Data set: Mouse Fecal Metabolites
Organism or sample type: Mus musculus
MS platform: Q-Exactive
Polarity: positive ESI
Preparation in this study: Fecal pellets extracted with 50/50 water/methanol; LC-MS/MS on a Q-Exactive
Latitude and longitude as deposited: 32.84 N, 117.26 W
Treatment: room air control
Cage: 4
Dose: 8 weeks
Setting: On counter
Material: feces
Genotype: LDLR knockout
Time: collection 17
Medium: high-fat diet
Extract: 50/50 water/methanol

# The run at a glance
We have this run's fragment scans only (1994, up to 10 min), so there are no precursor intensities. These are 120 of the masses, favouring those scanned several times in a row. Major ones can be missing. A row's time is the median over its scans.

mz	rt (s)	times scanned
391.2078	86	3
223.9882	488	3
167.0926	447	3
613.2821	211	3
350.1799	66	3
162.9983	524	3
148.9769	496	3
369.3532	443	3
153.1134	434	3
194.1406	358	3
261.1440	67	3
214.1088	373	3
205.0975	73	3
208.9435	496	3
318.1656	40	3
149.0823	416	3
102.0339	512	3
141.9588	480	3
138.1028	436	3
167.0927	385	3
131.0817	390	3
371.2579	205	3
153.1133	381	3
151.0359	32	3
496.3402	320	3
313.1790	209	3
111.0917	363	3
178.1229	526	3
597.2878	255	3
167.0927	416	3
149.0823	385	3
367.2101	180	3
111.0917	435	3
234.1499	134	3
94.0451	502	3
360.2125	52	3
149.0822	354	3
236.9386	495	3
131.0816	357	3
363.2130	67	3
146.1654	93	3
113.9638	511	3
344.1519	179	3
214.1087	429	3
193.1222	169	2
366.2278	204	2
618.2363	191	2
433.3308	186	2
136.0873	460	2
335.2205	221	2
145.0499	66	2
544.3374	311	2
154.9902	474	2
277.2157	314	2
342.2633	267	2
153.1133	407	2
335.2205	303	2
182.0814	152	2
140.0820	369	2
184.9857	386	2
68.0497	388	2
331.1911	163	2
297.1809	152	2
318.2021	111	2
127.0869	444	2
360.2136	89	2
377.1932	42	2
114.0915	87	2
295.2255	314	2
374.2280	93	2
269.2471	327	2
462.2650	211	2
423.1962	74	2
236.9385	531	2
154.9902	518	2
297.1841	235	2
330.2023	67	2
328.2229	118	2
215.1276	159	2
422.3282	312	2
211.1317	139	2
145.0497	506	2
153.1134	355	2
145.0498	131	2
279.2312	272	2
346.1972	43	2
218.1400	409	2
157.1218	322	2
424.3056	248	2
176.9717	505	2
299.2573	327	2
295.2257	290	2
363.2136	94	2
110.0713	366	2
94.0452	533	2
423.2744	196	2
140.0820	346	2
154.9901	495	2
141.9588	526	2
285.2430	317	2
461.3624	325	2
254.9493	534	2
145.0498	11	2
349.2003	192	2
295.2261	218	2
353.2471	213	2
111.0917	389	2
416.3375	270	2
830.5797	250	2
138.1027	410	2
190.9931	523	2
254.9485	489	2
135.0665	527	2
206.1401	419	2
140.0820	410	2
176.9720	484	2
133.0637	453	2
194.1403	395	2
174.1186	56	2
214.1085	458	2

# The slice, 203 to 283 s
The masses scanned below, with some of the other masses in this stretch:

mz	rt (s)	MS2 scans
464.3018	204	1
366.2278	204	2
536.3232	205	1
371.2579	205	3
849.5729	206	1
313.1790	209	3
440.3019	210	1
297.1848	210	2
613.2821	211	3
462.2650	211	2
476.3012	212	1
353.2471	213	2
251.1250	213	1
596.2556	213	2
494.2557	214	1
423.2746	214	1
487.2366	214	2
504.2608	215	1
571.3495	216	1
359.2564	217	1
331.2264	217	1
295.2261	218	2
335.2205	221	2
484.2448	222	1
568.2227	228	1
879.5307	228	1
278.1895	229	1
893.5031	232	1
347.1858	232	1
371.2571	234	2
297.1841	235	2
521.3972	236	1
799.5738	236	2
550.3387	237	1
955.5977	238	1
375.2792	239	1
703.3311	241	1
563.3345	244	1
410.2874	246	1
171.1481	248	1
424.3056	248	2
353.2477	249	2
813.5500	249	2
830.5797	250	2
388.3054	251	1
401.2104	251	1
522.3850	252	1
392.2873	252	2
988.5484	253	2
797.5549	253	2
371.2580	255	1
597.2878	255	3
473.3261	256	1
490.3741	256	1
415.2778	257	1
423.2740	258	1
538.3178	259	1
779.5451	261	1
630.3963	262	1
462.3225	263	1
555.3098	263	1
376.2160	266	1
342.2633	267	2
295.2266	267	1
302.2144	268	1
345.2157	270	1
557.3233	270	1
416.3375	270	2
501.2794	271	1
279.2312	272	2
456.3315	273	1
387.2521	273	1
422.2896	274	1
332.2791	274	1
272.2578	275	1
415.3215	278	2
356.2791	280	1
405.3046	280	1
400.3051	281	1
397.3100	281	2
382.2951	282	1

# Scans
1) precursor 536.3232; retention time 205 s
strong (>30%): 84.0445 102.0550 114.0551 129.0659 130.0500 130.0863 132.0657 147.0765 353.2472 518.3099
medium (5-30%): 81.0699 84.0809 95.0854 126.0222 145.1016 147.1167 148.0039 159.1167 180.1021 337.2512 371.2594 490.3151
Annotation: Fragments with one fitting formula: 159.1167 C12H15+, 147.1167 C11H15+, 145.1016 C11H13+, 132.0657 C5H10NO3+, 130.0500 C5H8NO3+, 114.0551 C5H8NO2+, 102.0550 C4H8NO2+, 95.0854 C7H11+, 84.0809 C5H10N+, 84.0445 C4H6NO+, 81.0699 C6H9+. Commonly read as 84.0809 (lysine or pipecolate immonium), 84.0445 (glutamate or glutamine fragment), though other structures fit.

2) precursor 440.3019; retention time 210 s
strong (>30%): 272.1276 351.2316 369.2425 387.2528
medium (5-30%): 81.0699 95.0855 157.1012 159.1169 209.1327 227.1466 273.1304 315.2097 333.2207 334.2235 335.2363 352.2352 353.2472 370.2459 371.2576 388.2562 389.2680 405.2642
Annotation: Likely formula C24H38O6 ([M+NH4]+, ion C24H42NO6+).

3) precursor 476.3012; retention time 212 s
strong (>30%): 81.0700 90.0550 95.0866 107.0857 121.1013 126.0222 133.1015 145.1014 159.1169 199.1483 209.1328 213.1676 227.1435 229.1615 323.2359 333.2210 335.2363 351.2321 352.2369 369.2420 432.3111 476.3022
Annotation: Best ion formula, uncertain: C27H42NO6+.
Fragment ions:
m/z 476.3022 C27H42NO6+ precursor
m/z 432.3111 C26H42NO4+
m/z 369.2420 C24H33O3+
m/z 351.2321 C24H31O2+
m/z 335.2363 C24H31O+
m/z 333.2210 C24H29O+
m/z 323.2359 C23H31O+
m/z 227.1435 C16H19O+
m/z 209.1328 C16H17+
m/z 199.1483 C15H19+
m/z 159.1169 C12H15+
m/z 145.1014 C11H13+
m/z 133.1015 C10H13+
m/z 121.1013 C9H13+
m/z 107.0857 C8H11+
m/z 95.0866 C7H11+
m/z 90.0550 C3H8NO2+
m/z 81.0700 C6H9+

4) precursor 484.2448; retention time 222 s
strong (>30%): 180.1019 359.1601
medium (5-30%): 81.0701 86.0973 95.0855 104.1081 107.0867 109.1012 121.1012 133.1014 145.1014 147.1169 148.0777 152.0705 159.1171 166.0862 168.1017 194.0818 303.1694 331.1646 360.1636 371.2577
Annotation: Likely formula C26H33N3O6 ([M+H]+, ion C26H34N3O6+).
Fragment ions:
m/z 359.1601 C19H23N2O5+
m/z 331.1646 C18H23N2O4+
m/z 303.1694 C17H23N2O3+
m/z 194.0818 C10H12NO3+
m/z 180.1019 C10H14NO2+
m/z 168.1017 C9H14NO2+
m/z 166.0862 C9H12NO2+
m/z 159.1171 C12H15+
m/z 152.0705 C8H10NO2+
m/z 147.1169 C11H15+
m/z 145.1014 C11H13+
m/z 133.1014 C10H13+
m/z 121.1012 C9H13+
m/z 109.1012 C8H13+
m/z 107.0867 C8H11+
m/z 104.1081 C5H14NO+
m/z 95.0855 C7H11+
m/z 86.0973 C5H12N+
m/z 81.0701 C6H9+

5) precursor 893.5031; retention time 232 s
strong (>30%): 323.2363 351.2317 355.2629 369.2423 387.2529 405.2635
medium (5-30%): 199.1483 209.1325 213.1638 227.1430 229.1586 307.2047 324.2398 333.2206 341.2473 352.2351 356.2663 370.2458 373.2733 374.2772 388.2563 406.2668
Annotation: No annotation.

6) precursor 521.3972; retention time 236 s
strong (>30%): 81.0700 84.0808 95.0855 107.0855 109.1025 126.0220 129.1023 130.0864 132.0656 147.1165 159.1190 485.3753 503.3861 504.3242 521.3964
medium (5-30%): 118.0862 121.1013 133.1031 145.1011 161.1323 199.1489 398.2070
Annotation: Likely Lys-CDCA, CC(CCC(=O)NC(CCCCN)C(=O)O)C1CCC2C3C(O)CC4CC(O)CCC4(C)C3CCC12C or a close isomer (C30H52N2O5, [M+H]+).
Fragment ions:
m/z 521.3964 C30H53N2O5+ precursor
m/z 503.3861 C30H51N2O4+
m/z 485.3753 C30H49N2O3+
m/z 199.1489 C15H19+
m/z 161.1323 C12H17+
m/z 147.1165 C11H15+
m/z 145.1011 C11H13+
m/z 132.0656 C5H10NO3+
m/z 130.0864 C6H12NO2+
m/z 129.1023 C6H13N2O+
m/z 121.1013 C9H13+
m/z 118.0862 C5H12NO2+
m/z 107.0855 C8H11+
m/z 95.0855 C7H11+
m/z 84.0808 C5H10N+
m/z 81.0700 C6H9+

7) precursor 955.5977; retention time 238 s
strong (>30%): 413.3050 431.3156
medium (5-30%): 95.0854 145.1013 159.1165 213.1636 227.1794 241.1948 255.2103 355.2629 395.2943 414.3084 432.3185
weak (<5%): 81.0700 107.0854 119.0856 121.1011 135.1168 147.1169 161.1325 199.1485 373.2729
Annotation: Fragments with one fitting formula: 159.1165 C12H15+, 145.1013 C11H13+, 95.0854 C7H11+.

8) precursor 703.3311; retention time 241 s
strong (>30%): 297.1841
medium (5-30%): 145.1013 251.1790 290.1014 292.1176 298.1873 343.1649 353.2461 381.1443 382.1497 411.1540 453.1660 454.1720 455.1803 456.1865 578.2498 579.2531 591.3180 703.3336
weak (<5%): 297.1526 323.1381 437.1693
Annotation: Likely formula C38H46N4O9 ([M+H]+, ion C38H47N4O9+).
Fragment ions:
m/z 703.3336 C38H47N4O9+ precursor
m/z 591.3180 C33H43N4O6+
m/z 453.1660 C24H25N2O7+
m/z 381.1443 C21H21N2O5+
m/z 343.1649 C19H23N2O4+
m/z 323.1381 C19H19N2O3+
m/z 297.1841 C20H25O2+
m/z 292.1176 C15H18NO5+
m/z 290.1014 C15H16NO5+
m/z 251.1790 C19H23+
m/z 145.1013 C11H13+

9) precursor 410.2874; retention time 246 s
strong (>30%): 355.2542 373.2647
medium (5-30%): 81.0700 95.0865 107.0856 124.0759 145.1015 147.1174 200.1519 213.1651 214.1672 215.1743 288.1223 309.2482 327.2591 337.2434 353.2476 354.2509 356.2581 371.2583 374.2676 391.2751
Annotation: Fragments with one fitting formula: 147.1174 C11H15+, 145.1015 C11H13+, 107.0856 C8H11+, 95.0865 C7H11+, 81.0700 C6H9+.

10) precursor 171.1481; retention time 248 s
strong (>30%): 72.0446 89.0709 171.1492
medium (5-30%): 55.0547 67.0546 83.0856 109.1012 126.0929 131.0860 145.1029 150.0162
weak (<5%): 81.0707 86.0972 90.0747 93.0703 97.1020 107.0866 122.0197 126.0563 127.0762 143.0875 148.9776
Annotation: Tentatively 3-Cyclohexyl-1,1-dimethylurea, CN(C)C(=O)NC1CCCCC1 (C9H18N2O, [M+H]+).
Ranked candidates for C9H18N2O [M+H]+:
3-Cyclohexyl-1,1-dimethylurea, CN(C)C(=O)NC1CCCCC1: 62%
not listed: 38%
Fragment ions:
m/z 171.1492 C9H19N2O+ precursor
m/z 109.1012 C8H13+
m/z 107.0866 C8H11+
m/z 97.1020 C7H13+
m/z 89.0709 C3H9N2O+
m/z 86.0972 C5H12N+
m/z 83.0856 C6H11+
m/z 81.0707 C6H9+
m/z 72.0446 C3H6NO+
m/z 67.0546 C5H7+
m/z 55.0547 C4H7+

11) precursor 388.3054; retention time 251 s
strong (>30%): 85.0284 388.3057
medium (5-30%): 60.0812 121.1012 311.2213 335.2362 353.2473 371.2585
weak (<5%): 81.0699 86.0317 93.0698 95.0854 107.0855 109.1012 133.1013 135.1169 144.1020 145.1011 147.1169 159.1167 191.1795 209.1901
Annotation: Fragments are those of a acylcarnitine. Mass fits CAR 14:0;O, C21H41NO5, as [M+H]+.
Fragment ions:
m/z 388.3057 C21H42NO5+ precursor
m/z 311.2213 C18H31O4+
m/z 209.1901 C14H25O+
m/z 135.1169 C10H15+
m/z 121.1012 C9H13+
m/z 109.1012 C8H13+
m/z 95.0854 C7H11+
m/z 85.0284 C4H5O2+
m/z 60.0812 C3H10N+

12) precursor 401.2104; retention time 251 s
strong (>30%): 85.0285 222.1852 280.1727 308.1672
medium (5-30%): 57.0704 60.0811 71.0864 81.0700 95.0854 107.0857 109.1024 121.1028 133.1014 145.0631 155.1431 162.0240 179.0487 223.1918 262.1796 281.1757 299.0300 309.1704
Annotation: Likely formula C19H32N2O5S ([M+H]+, ion C19H33N2O5S+). A better scan would help confirm this.
Fragment ions:
m/z 308.1672 C17H26NO2S+
m/z 280.1727 C16H26NOS+
m/z 262.1796 C16H24NO2+
m/z 222.1852 C14H24NO+
m/z 162.0240 C8H6N2S+•
m/z 155.1431 C10H19O+
m/z 133.1014 C10H13+
m/z 107.0857 C8H11+
m/z 95.0854 C7H11+
m/z 85.0285 C4H5O2+
m/z 81.0700 C6H9+
m/z 71.0864 C5H11+
m/z 60.0811 C3H10N+
m/z 57.0704 C4H9+

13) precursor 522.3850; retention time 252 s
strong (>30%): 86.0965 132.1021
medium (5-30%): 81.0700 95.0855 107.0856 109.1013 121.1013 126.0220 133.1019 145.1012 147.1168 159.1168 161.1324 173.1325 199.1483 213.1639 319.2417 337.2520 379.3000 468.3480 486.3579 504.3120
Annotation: Fragments with one fitting formula: 173.1325 C13H17+, 161.1324 C12H17+, 159.1168 C12H15+, 147.1168 C11H15+, 145.1012 C11H13+, 133.1019 C10H13+, 121.1013 C9H13+, 109.1013 C8H13+, 107.0856 C8H11+, 95.0855 C7H11+, 86.0965 C5H12N+, 81.0700 C6H9+. Commonly read as 86.0965 (leucine or isoleucine immonium), though other structures fit.

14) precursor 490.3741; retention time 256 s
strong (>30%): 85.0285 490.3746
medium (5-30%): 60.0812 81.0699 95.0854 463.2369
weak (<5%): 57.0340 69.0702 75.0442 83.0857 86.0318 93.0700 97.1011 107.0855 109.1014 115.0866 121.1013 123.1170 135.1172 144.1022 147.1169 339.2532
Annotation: Fragments with one fitting formula: 95.0854 C7H11+, 85.0285 C4H5O2+, 81.0699 C6H9+, 60.0812 C3H10N+. Commonly read as 85.0285 (the acylcarnitine marker), though other structures fit. Formula candidates: C26H52NO7+, score 0.28.

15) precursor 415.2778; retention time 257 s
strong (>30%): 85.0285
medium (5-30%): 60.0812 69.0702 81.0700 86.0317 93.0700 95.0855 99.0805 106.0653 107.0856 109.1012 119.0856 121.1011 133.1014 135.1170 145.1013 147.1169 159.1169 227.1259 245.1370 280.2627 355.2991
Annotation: Fragments with one fitting formula: 159.1169 C12H15+, 147.1169 C11H15+, 145.1013 C11H13+, 135.1170 C10H15+, 133.1014 C10H13+, 121.1011 C9H13+, 119.0856 C9H11+, 109.1012 C8H13+, 107.0856 C8H11+, 106.0653 C7H8N+, 95.0855 C7H11+, 93.0700 C7H9+, 85.0285 C4H5O2+, 81.0700 C6H9+, 69.0702 C5H9+, 60.0812 C3H10N+. Commonly read as 85.0285 (the acylcarnitine marker), though other structures fit. Formula candidates: C21H39N2O6+, score 0.26.

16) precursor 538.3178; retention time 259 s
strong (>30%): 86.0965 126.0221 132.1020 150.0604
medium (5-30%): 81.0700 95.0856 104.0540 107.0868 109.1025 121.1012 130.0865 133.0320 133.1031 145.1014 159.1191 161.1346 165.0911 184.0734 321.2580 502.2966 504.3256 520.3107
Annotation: [M+H-2H2O]+ of C29H51NO8S; a weak lead is CC(CCC(O)C(C)C(=O)NCCS(=O)(=O)O)C1CCC2C3C(O)CC4CC(O)CCC4(C)C3CC(O)C12C or something close to it. Likely class: Steroids and steroid derivatives. A better scan would help confirm this.
Fragment ions:
m/z 520.3107 C29H46NO5S+
m/z 502.2966 C29H44NO4S+
m/z 321.2580 C24H33+
m/z 165.0911 C10H13O2+
m/z 159.1191 C9H19S+
m/z 145.1014 C11H13+
m/z 133.0320 C5H9O2S+
m/z 132.1020 C6H14NO2+
m/z 130.0865 C6H12NO2+
m/z 126.0221 C2H8NO3S+
m/z 121.1012 C9H13+
m/z 104.0540 C4H10NS+
m/z 95.0856 C7H11+
m/z 86.0965 C5H12N+
m/z 81.0700 C6H9+

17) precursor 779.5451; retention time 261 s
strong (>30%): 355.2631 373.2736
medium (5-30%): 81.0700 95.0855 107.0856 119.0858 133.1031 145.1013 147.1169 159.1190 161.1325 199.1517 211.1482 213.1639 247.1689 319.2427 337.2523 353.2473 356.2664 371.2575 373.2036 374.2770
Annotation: Fragments with one fitting formula: 161.1325 C12H17+, 147.1169 C11H15+, 145.1013 C11H13+, 119.0858 C9H11+, 107.0856 C8H11+, 95.0855 C7H11+, 81.0700 C6H9+.

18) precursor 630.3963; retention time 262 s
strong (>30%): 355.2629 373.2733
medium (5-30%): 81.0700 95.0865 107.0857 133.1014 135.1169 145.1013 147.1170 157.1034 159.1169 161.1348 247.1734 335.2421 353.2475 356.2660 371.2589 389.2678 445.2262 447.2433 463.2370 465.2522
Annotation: Fragments with one fitting formula: 159.1169 C12H15+, 147.1170 C11H15+, 145.1013 C11H13+, 135.1169 C10H15+, 133.1014 C10H13+, 107.0857 C8H11+, 95.0865 C7H11+, 81.0700 C6H9+.

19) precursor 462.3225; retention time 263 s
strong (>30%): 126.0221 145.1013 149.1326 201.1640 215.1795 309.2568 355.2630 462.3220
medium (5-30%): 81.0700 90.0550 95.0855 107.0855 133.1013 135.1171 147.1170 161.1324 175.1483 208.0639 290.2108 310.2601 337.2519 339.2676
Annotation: Likely formula C27H43NO5 ([M+H]+, ion C27H44NO5+). Likely class: Steroids and steroid derivatives.
Fragment ions:
m/z 462.3220 C27H44NO5+ precursor
m/z 355.2630 C24H35O2+
m/z 339.2676 C24H35O+
m/z 337.2519 C24H33O+
m/z 309.2568 C23H33+
m/z 290.2108 C18H28NO2+
m/z 215.1795 C16H23+
m/z 201.1640 C15H21+
m/z 175.1483 C13H19+
m/z 161.1324 C12H17+
m/z 149.1326 C11H17+
m/z 147.1170 C11H15+
m/z 145.1013 C11H13+
m/z 135.1171 C10H15+
m/z 133.1013 C10H13+
m/z 107.0855 C8H11+
m/z 95.0855 C7H11+
m/z 90.0550 C3H8NO2+
m/z 81.0700 C6H9+

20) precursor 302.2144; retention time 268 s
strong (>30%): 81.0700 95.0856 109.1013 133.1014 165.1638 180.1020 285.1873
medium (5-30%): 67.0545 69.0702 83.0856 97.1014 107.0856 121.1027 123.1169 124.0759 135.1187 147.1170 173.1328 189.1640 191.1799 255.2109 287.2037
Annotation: Losses from the precursor: NH3 to 285.1873. Fragments with one fitting formula: 165.1638 C12H21+, 123.1169 C9H15+, 109.1013 C8H13+, 97.1014 C7H13+, 95.0856 C7H11+, 83.0856 C6H11+, 81.0700 C6H9+, 69.0702 C5H9+, 67.0545 C5H7+.

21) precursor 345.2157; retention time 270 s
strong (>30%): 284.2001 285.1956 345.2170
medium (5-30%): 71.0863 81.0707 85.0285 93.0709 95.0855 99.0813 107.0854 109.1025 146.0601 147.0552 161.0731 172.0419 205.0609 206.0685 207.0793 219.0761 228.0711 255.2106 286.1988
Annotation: Likely formula C20H28N2O3 ([M+H]+, ion C20H29N2O3+).
Fragment ions:
m/z 345.2170 C20H29N2O3+ precursor
m/z 285.1956 C18H25N2O+
m/z 284.2001 C19H26NO+
m/z 255.2106 C19H27+
m/z 219.0761 C11H11N2O3+
m/z 206.0685 C10H10N2O3+•
m/z 205.0609 C10H9N2O3+
m/z 147.0552 C8H7N2O+
m/z 146.0601 C9H8NO+
m/z 107.0854 C8H11+
m/z 99.0813 C6H11O+
m/z 95.0855 C7H11+
m/z 93.0709 C7H9+
m/z 85.0285 C4H5O2+
m/z 81.0707 C6H9+
m/z 71.0863 C5H11+

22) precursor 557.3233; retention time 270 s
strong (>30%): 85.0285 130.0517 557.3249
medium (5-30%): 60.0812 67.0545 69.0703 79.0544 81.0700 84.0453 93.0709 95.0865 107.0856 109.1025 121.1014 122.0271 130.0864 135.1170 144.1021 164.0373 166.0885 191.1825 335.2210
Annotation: Fragments with one fitting formula: 135.1170 C10H15+, 121.1014 C9H13+, 107.0856 C8H11+, 95.0865 C7H11+, 93.0709 C7H9+, 85.0285 C4H5O2+, 84.0453 C4H6NO+, 81.0700 C6H9+, 79.0544 C6H7+, 69.0703 C5H9+, 67.0545 C5H7+, 60.0812 C3H10N+. Commonly read as 85.0285 (the acylcarnitine marker), though other structures fit.

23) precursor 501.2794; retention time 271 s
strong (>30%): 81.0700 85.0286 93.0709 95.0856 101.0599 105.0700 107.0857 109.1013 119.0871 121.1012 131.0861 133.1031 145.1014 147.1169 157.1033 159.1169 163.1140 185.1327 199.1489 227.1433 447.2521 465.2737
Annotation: Fragments with one fitting formula: 159.1169 C12H15+, 147.1169 C11H15+, 145.1014 C11H13+, 131.0861 C10H11+, 121.1012 C9H13+, 109.1013 C8H13+, 107.0857 C8H11+, 105.0700 C8H9+, 95.0856 C7H11+, 93.0709 C7H9+, 85.0286 C4H5O2+, 81.0700 C6H9+.

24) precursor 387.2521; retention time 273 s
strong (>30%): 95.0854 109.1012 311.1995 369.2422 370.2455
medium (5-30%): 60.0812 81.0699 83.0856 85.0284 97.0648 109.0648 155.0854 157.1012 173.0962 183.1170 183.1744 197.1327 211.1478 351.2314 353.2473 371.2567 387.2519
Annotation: Best ion formula, uncertain: C24H35O4+.
Ranked candidates for C24H34O4 [M+H]+:
Bufalin, CC12CCC(O)CC1CCC1C2CCC2(C)C(c3ccc(=O)oc3)CCC12O: 11%
not listed: 89%
Fragment ions:
m/z 387.2519 C24H35O4+ precursor
m/z 369.2422 C24H33O3+
m/z 351.2314 C24H31O2+
m/z 311.1995 C21H27O2+
m/z 211.1478 C16H19+
m/z 197.1327 C15H17+
m/z 183.1744 C12H23O+
m/z 183.1170 C14H15+
m/z 173.0962 C12H13O+
m/z 157.1012 C12H13+
m/z 155.0854 C12H11+
m/z 109.1012 C8H13+
m/z 109.0648 C7H9O+
m/z 97.0648 C6H9O+
m/z 95.0854 C7H11+
m/z 85.0284 C4H5O2+
m/z 83.0856 C6H11+
m/z 81.0699 C6H9+

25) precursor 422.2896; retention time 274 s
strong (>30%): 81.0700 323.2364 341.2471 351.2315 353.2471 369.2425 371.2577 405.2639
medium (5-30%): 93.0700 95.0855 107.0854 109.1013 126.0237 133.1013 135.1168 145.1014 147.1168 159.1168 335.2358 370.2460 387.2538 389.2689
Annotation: Likely formula C24H36O5 ([M+NH4]+, ion C24H40NO5+).
Ranked candidates for C24H36O5 [M+NH4]+:
CC(CCC(O)O)C1CCC2C3C(=O)CC4CC(=O)CCC4(C)C3CC(=O)C12C: 11%
not listed: 89%
Fragment ions:
m/z 405.2639 C24H37O5+
m/z 387.2538 C24H35O4+
m/z 369.2425 C24H33O3+
m/z 351.2315 C24H31O2+
m/z 341.2471 C23H33O2+
m/z 323.2364 C23H31O+
m/z 159.1168 C12H15+
m/z 147.1168 C11H15+
m/z 145.1014 C11H13+
m/z 135.1168 C10H15+
m/z 133.1013 C10H13+
m/z 109.1013 C8H13+
m/z 107.0854 C8H11+
m/z 95.0855 C7H11+
m/z 93.0700 C7H9+
m/z 81.0700 C6H9+

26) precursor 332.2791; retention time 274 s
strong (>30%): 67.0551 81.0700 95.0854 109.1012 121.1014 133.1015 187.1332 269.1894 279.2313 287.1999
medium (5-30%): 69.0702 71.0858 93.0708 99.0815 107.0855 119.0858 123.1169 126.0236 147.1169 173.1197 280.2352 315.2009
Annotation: Likely formula C18H34O4 ([M+NH4]+, ion C18H38NO4+).
Fragment ions:
m/z 279.2313 C18H31O2+
m/z 187.1332 C10H19O3+
m/z 147.1169 C11H15+
m/z 133.1015 C10H13+
m/z 123.1169 C9H15+
m/z 121.1014 C9H13+
m/z 119.0858 C9H11+
m/z 109.1012 C8H13+
m/z 107.0855 C8H11+
m/z 99.0815 C6H11O+
m/z 95.0854 C7H11+
m/z 93.0708 C7H9+
m/z 81.0700 C6H9+
m/z 71.0858 C5H11+
m/z 69.0702 C5H9+
m/z 67.0551 C5H7+

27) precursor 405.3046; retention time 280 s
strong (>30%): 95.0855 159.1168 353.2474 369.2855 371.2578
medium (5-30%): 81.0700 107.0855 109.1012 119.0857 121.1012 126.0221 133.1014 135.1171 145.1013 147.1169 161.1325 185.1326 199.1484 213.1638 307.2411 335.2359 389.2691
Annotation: Losses from the precursor: 2 H2O to 369.2855. Fragments with one fitting formula: 161.1325 C12H17+, 159.1168 C12H15+, 147.1169 C11H15+, 145.1013 C11H13+, 135.1171 C10H15+, 133.1014 C10H13+, 121.1012 C9H13+, 119.0857 C9H11+, 109.1012 C8H13+, 107.0855 C8H11+, 95.0855 C7H11+, 81.0700 C6H9+.

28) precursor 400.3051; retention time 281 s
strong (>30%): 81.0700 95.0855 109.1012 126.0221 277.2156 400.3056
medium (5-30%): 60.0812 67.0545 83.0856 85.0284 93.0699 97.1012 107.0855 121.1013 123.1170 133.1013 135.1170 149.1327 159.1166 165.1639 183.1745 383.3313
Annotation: Best ion formula, uncertain: C22H42NO5+.
Fragment ions:
m/z 400.3056 C22H42NO5+ precursor
m/z 183.1745 C12H23O+
m/z 165.1639 C12H21+
m/z 159.1166 C12H15+
m/z 149.1327 C11H17+
m/z 135.1170 C10H15+
m/z 133.1013 C10H13+
m/z 123.1170 C9H15+
m/z 121.1013 C9H13+
m/z 109.1012 C8H13+
m/z 107.0855 C8H11+
m/z 97.1012 C7H13+
m/z 95.0855 C7H11+
m/z 93.0699 C7H9+
m/z 85.0284 C4H5O2+
m/z 83.0856 C6H11+
m/z 81.0700 C6H9+
m/z 67.0545 C5H7+
m/z 60.0812 C3H10N+

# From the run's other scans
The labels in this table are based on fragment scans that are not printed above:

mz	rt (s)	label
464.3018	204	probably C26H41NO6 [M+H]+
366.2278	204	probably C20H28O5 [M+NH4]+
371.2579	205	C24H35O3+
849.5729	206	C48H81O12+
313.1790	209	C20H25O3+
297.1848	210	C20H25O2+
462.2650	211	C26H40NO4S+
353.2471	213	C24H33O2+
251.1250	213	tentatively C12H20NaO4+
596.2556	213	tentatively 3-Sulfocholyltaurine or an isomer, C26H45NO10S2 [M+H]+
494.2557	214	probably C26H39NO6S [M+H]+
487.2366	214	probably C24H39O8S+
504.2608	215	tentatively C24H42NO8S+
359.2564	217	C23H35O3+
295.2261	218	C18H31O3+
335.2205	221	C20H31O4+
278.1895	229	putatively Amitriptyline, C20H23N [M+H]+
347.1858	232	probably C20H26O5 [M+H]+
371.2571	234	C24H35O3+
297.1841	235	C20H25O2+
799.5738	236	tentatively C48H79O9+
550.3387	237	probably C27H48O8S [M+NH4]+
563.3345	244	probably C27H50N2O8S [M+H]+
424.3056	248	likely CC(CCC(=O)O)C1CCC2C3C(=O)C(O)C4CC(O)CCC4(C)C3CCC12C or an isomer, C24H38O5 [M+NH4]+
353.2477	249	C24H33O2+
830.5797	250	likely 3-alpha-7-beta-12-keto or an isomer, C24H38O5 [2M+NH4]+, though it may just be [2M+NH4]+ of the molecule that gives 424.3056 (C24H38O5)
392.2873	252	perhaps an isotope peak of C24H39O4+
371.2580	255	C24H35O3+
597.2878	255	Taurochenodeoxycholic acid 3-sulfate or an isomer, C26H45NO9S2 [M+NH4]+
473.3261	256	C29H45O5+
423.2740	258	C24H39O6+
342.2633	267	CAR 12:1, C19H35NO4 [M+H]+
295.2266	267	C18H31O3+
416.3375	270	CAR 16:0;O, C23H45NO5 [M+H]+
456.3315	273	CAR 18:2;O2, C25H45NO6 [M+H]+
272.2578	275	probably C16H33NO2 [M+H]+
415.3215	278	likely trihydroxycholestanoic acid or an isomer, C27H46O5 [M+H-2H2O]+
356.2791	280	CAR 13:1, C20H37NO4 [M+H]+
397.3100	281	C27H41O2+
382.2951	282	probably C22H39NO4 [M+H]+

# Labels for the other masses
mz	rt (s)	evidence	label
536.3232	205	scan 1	unknown
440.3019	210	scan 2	probably C24H38O6 [M+NH4]+
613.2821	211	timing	probably [M+NH4]+ of the molecule that gives 596.2556 (tentatively 3-Sulfocholyltaurine or an isomer)
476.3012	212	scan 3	tentatively C27H42NO6+
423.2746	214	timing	probably [M+H]+ of the molecule that gives 440.3019 (C24H38O6)
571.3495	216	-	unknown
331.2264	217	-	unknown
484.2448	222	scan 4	probably C26H33N3O6 [M+H]+
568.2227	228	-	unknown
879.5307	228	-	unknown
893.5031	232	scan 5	unknown
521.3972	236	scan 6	likely Lys-CDCA or an isomer, C30H52N2O5 [M+H]+
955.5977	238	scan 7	unknown
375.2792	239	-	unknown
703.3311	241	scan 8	probably C38H46N4O9 [M+H]+
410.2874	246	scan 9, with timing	probably [M+Na]+ of the molecule that gives 388.3054 (CAR 14:0;O)
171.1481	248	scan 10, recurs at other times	tentatively 3-Cyclohexyl-1,1-dimethylurea, C9H18N2O [M+H]+ (perhaps background, or a peak's tail)
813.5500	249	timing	probably [2M+H]+ of the molecule that gives 424.3056 (C24H38O5)
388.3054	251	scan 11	CAR 14:0;O, C21H41NO5 [M+H]+
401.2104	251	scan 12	probably C19H32N2O5S [M+H]+
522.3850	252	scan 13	unknown
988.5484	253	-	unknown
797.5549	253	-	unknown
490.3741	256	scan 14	unknown
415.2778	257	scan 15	unknown
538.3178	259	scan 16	tentatively CC(CCC(O)C(C)C(=O)NCCS(=O)(=O)O)C1CCC2C3C(O)CC4CC(O)CCC4(C)C3CC(O)C12C or an isomer, C29H51NO8S [M+H-2H2O]+
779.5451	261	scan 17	unknown
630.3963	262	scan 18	unknown
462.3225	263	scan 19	probably C27H43NO5 [M+H]+
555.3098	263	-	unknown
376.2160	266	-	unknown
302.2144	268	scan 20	unknown
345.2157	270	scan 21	probably C20H28N2O3 [M+H]+
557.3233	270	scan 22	unknown
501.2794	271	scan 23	unknown
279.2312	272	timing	probably [M+H-2H2O]+ of the molecule that gives 332.2791 (C18H34O4)
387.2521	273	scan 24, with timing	probably [M+H-H2O]+ of the molecule that gives 422.2896 (C24H36O5)
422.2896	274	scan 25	probably C24H36O5 [M+NH4]+
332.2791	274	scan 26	probably C18H34O4 [M+NH4]+
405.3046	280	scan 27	unknown
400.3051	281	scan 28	tentatively C22H42NO5+

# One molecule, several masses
- At 210 s, 2 masses probably come from one molecule, C24H38O6: 440.3019 [M+NH4]+ and 423.2746 [M+H]+.
- At 213 s, 2 masses probably come from one molecule, tentatively 3-Sulfocholyltaurine or an isomer (C26H45NO10S2): 596.2556 [M+H]+ and 613.2821 [M+NH4]+.
- At 248 s, 2 masses probably come from one molecule, likely CC(CCC(=O)O)C1CCC2C3C(=O)C(O)C4CC(O)CCC4(C)C3CCC12C or an isomer (C24H38O5): 424.3056 [M+NH4]+ and 813.5500 [2M+H]+.
- At 251 s, 2 masses probably come from one molecule, CAR 14:0;O (C21H41NO5): 388.3054 [M+H]+ and 410.2874 [M+Na]+.
- At 274 s, 2 masses probably come from one molecule, C24H36O5: 422.2896 [M+NH4]+ and 387.2521 [M+H-H2O]+.
- At 274 s, 2 masses probably come from one molecule, C18H34O4: 332.2791 [M+NH4]+ and 279.2312 [M+H-2H2O]+.